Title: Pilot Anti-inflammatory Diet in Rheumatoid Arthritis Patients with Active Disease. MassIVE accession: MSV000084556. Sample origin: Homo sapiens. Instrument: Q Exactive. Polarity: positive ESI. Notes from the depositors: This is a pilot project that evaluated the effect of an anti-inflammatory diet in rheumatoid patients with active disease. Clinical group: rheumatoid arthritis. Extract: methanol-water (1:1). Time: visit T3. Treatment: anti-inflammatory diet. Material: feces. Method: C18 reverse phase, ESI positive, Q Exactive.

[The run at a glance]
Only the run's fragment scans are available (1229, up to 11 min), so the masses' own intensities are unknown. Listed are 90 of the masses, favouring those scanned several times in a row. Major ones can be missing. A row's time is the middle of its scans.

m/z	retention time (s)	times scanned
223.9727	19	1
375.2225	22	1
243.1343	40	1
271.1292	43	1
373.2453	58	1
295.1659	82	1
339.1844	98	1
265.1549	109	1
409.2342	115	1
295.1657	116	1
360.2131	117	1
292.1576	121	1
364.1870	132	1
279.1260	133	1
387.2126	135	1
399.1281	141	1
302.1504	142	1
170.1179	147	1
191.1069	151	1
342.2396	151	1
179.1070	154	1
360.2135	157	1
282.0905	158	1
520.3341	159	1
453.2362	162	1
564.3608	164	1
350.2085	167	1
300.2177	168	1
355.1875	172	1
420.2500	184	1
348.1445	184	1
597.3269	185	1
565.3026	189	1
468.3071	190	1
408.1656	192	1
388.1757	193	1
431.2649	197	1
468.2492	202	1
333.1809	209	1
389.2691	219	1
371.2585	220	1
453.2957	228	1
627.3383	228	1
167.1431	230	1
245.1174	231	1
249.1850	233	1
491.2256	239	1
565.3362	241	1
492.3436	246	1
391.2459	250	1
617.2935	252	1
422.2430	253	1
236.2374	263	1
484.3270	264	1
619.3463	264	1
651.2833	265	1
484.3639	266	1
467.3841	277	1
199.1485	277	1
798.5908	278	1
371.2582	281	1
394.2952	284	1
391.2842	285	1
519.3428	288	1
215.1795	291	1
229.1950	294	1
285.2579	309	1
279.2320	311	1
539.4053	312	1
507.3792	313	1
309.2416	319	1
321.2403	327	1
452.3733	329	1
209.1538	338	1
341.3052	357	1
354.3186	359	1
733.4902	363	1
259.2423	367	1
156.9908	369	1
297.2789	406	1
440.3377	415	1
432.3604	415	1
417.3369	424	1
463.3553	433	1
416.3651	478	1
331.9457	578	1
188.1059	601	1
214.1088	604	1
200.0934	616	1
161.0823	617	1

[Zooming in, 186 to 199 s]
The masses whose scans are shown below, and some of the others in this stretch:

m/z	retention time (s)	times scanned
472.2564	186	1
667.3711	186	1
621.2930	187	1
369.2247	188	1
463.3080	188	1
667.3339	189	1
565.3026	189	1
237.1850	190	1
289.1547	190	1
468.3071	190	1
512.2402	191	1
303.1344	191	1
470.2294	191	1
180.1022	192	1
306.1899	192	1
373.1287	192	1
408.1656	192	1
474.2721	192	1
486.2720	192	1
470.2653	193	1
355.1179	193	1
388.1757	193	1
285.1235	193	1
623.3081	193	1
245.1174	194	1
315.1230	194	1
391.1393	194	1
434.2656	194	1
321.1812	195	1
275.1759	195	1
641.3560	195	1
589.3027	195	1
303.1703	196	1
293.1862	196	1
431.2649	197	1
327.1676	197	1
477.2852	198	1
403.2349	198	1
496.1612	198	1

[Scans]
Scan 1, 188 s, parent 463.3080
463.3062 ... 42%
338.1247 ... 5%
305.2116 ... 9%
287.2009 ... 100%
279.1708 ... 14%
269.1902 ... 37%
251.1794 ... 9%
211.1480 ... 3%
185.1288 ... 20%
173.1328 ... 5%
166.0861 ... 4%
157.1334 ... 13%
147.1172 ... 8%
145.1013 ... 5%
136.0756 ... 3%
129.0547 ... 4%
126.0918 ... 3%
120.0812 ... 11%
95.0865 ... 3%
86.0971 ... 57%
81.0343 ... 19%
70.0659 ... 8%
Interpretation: Small ions: 147.1172 C11H15+, 120.0812 C8H10N+, 86.0971 C5H12N+, 81.0343 C5H5O+, 70.0659 C4H8N+. No confident formula. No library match.

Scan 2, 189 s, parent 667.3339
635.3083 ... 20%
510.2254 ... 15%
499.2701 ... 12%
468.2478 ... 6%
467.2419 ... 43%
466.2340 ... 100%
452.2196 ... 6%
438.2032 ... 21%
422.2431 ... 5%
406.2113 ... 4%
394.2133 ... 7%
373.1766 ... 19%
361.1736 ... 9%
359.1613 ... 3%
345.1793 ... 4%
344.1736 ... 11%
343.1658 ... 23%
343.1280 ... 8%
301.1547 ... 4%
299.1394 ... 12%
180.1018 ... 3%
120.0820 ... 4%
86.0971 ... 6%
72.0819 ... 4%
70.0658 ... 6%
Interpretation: Precursor loses CH4O to 635.3083. Small ions: 86.0971 C5H12N+, 70.0658 C4H8N+. No confident formula. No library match.

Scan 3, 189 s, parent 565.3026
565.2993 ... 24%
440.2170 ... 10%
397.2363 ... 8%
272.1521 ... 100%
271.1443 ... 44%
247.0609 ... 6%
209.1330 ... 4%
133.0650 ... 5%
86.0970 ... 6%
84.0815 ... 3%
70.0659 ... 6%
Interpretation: Tentative composition C31H41N4O6+.

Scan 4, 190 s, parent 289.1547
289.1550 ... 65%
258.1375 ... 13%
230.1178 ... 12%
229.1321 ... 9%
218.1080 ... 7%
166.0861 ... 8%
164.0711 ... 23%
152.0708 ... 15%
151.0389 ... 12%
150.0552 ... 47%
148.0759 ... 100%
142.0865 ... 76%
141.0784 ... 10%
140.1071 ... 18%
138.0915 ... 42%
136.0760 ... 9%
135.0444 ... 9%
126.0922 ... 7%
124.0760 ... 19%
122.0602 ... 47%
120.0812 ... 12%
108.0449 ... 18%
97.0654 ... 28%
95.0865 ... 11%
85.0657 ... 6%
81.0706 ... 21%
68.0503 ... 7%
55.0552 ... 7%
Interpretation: C16H21N2O3+; most likely C16H20N2O3 as [M+H]+. No structure assigned.

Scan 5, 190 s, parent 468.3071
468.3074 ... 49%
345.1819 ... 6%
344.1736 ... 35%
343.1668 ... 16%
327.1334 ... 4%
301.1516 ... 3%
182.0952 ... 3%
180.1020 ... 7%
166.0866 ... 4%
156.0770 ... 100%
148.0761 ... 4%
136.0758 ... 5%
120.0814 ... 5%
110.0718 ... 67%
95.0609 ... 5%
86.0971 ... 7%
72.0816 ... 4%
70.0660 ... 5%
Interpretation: Tentative composition C24H42N3O6+.

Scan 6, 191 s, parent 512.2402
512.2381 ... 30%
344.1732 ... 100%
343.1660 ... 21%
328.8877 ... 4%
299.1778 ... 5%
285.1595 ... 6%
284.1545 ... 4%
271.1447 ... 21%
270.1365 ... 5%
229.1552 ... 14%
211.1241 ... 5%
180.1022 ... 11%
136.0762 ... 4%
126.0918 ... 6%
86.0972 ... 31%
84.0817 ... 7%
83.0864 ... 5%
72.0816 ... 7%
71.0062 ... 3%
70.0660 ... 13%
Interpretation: Small ions: 126.0918 C7H12NO+, 86.0972 C5H12N+, 83.0864 C6H11+, 72.0816 C4H10N+, 70.0660 C4H8N+. No confident formula. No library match.

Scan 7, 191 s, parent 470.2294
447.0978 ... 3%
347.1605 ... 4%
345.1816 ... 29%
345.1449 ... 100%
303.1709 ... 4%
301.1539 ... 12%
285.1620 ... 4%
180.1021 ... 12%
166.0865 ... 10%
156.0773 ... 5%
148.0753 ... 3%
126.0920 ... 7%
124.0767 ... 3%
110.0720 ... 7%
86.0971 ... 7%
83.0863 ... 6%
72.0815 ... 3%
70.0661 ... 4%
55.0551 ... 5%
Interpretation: Small ions: 126.0920 C7H12NO+, 110.0720 C5H8N3+, 86.0971 C5H12N+, 83.0863 C6H11+. Ranked ion formulas (unconfirmed): C25H32N3O6+ 0.40. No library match.

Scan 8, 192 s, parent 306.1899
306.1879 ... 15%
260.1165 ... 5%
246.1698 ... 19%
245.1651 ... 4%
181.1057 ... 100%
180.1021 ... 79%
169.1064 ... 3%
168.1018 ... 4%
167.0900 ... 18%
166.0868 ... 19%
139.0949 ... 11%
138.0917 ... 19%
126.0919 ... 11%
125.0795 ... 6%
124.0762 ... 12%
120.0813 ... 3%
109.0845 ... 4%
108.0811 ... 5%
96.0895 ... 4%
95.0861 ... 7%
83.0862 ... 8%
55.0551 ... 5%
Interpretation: Precursor loses C2H4O2 to 246.1698. Tentative composition C17H25N2O3+. The selected precursor is its M+1 isotope peak.

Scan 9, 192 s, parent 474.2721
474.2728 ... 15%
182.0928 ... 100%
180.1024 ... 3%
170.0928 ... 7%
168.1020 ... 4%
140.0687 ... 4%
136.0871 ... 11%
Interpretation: Small ions: 170.0928 C7H12N3O2+, 136.0871 C7H10N3+. No confident formula. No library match.

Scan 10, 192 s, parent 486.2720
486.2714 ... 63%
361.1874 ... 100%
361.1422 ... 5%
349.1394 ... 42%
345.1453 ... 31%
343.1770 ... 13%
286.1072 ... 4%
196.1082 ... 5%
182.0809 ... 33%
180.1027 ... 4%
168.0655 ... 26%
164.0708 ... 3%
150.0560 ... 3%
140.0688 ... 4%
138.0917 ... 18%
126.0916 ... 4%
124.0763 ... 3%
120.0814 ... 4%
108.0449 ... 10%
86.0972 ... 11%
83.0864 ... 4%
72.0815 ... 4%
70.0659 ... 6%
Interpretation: Small ions: 138.0917 C8H12NO+, 108.0449 C6H6NO+, 86.0972 C5H12N+, 70.0659 C4H8N+. No confident formula. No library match.

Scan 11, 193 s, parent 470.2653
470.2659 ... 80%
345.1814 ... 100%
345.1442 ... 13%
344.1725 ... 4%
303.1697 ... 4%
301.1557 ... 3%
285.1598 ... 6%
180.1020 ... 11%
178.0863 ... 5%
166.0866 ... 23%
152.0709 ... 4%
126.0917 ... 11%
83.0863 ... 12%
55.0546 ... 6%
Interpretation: Tentative composition C26H36N3O5+. Possibly formed in the source.

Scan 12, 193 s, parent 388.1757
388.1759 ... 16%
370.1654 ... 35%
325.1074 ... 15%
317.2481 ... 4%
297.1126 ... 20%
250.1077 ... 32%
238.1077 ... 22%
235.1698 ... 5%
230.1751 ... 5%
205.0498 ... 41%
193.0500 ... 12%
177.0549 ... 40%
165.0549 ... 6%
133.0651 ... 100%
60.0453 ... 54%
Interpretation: Precursor loses H2O to 370.1654, C3H9NO2 to 297.1126. Tentative composition C21H26NO6+.

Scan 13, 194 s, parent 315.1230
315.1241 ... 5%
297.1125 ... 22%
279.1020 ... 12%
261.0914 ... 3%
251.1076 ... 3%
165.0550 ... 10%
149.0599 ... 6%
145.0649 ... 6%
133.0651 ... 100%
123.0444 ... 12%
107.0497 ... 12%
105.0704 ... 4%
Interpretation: Precursor loses H2O to 297.1125, 2 H2O to 279.1020. C18H19O5+; most likely C18H18O5 as [M+H]+. No structure assigned.
Chance of each structure for C18H18O5 [M+H]+:
5-Hydroxyenterolactone, O=C1OCC(Cc2cccc(O)c2)C1Cc1cc(O)cc(O)c1, p=0.26
4'-Hydroxyenterolactone, O=C1OCC(Cc2ccc(O)c(O)c2)C1Cc1cccc(O)c1, p=0.10
4-Hydroxyenterolactone, O=C1OCC(Cc2cccc(O)c2)C1Cc1ccc(O)c(O)c1, p=0.08
6'-Hydroxyenterolactone, O=C1OCC(Cc2cc(O)ccc2O)C1Cc1cccc(O)c1, p=0.04
6-Hydroxyenterolactone, O=C1OCC(Cc2cccc(O)c2)C1Cc1cc(O)ccc1O, p=0.04
not listed, p=0.48

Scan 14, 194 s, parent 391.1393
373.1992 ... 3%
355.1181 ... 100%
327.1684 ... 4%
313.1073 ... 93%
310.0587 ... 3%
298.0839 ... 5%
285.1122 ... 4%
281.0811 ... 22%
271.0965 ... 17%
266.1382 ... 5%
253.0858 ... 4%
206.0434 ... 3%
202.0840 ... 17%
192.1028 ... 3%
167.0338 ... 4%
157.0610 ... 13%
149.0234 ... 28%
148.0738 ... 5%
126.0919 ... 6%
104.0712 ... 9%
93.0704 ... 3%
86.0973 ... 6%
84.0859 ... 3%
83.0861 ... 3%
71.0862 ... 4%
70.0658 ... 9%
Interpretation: Precursor loses 2 H2O to 355.1181. C20H23O8+; most likely C20H22O8 as [M+H]+. No structure assigned. This scan alone may not settle the call.

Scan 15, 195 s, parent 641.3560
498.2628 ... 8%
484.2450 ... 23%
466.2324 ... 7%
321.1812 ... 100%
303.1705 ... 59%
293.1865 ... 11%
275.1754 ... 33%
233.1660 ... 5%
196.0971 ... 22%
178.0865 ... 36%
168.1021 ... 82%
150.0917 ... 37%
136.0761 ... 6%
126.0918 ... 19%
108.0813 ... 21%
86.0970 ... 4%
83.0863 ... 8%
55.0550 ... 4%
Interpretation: Tentative composition C34H49N4O8+. This ion alone may not settle the call.

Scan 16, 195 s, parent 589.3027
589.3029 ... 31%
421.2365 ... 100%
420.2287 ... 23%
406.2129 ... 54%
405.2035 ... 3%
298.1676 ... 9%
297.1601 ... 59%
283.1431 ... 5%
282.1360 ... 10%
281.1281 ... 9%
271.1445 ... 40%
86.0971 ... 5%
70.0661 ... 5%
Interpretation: C33H41N4O6+; most likely C33H40N4O6 as [M+H]+. No structure assigned.
Chance of each structure for C33H40N4O6 [M+H]+:
C=CC1=C(C)C(CC2=NC(=Cc3[nH]c(CC4NC(=O)C(C)=C4CC)c(C)c3CCC(=O)O)C(CCC(=O)O)=C2C)NC1=O, p=0.15
not listed, p=0.85

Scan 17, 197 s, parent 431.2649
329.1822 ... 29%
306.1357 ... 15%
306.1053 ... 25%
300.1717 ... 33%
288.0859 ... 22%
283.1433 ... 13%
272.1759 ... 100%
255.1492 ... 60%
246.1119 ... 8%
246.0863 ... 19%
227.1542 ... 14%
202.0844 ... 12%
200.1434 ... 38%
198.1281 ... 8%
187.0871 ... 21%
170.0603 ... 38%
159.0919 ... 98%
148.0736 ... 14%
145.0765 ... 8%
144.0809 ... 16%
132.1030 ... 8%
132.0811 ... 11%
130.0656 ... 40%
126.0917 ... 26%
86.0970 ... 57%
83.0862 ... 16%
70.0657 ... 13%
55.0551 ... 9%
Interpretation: Small ions: 159.0919 C10H11N2+, 130.0656 C9H8N+, 126.0917 C7H12NO+, 86.0970 C5H12N+, 83.0862 C6H11+. No confident formula. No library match.

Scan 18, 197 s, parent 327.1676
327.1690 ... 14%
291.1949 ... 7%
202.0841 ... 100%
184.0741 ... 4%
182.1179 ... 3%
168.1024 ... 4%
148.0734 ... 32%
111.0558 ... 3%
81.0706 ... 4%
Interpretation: Tentative composition C17H24N2NaO3+.

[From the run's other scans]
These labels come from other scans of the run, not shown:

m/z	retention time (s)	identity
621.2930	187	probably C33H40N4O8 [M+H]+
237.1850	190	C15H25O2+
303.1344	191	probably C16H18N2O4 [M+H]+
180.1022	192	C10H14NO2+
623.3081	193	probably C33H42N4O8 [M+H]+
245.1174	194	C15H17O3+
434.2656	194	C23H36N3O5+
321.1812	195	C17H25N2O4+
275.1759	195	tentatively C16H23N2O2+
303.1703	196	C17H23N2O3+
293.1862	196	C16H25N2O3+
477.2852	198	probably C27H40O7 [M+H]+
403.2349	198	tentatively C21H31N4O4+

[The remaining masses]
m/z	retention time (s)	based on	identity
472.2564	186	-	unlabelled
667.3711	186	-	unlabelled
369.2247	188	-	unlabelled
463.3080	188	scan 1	unlabelled
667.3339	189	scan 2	unlabelled
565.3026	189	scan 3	tentatively C31H41N4O6+
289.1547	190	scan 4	probably C16H20N2O3 [M+H]+
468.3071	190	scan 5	tentatively C24H42N3O6+
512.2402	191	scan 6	unlabelled
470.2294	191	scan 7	unlabelled
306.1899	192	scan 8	perhaps an isotope peak of C17H25N2O3+
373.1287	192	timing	probably [M+H-H2O]+ of the molecule that gives 391.1393 (C20H22O8)
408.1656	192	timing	probably [M+NH4]+ of the molecule that gives 391.1393 (C20H22O8)
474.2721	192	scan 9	unlabelled
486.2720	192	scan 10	unlabelled
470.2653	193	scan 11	tentatively C26H36N3O5+
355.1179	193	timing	probably [M+H-2H2O]+ of the molecule that gives 391.1393 (C20H22O8)
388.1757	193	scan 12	tentatively C21H26NO6+
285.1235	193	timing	probably [M+H-H2O]+ of the molecule that gives 303.1344 (C16H18N2O4)
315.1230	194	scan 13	probably C18H18O5 [M+H]+
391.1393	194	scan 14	probably C20H22O8 [M+H]+
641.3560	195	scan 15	tentatively C34H49N4O8+
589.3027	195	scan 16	probably C33H40N4O6 [M+H]+
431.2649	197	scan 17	unlabelled
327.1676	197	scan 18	tentatively C17H24N2NaO3+
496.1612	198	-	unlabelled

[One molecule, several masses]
- At 191 s, 2 masses probably come from one molecule, C16H18N2O4: 303.1344 [M+H]+ and 285.1235 [M+H-H2O]+.
- At 194 s, 4 masses probably come from one molecule, C20H22O8: 391.1393 [M+H]+, 408.1656 [M+NH4]+, 373.1287 [M+H-H2O]+ and 355.1179 [M+H-2H2O]+.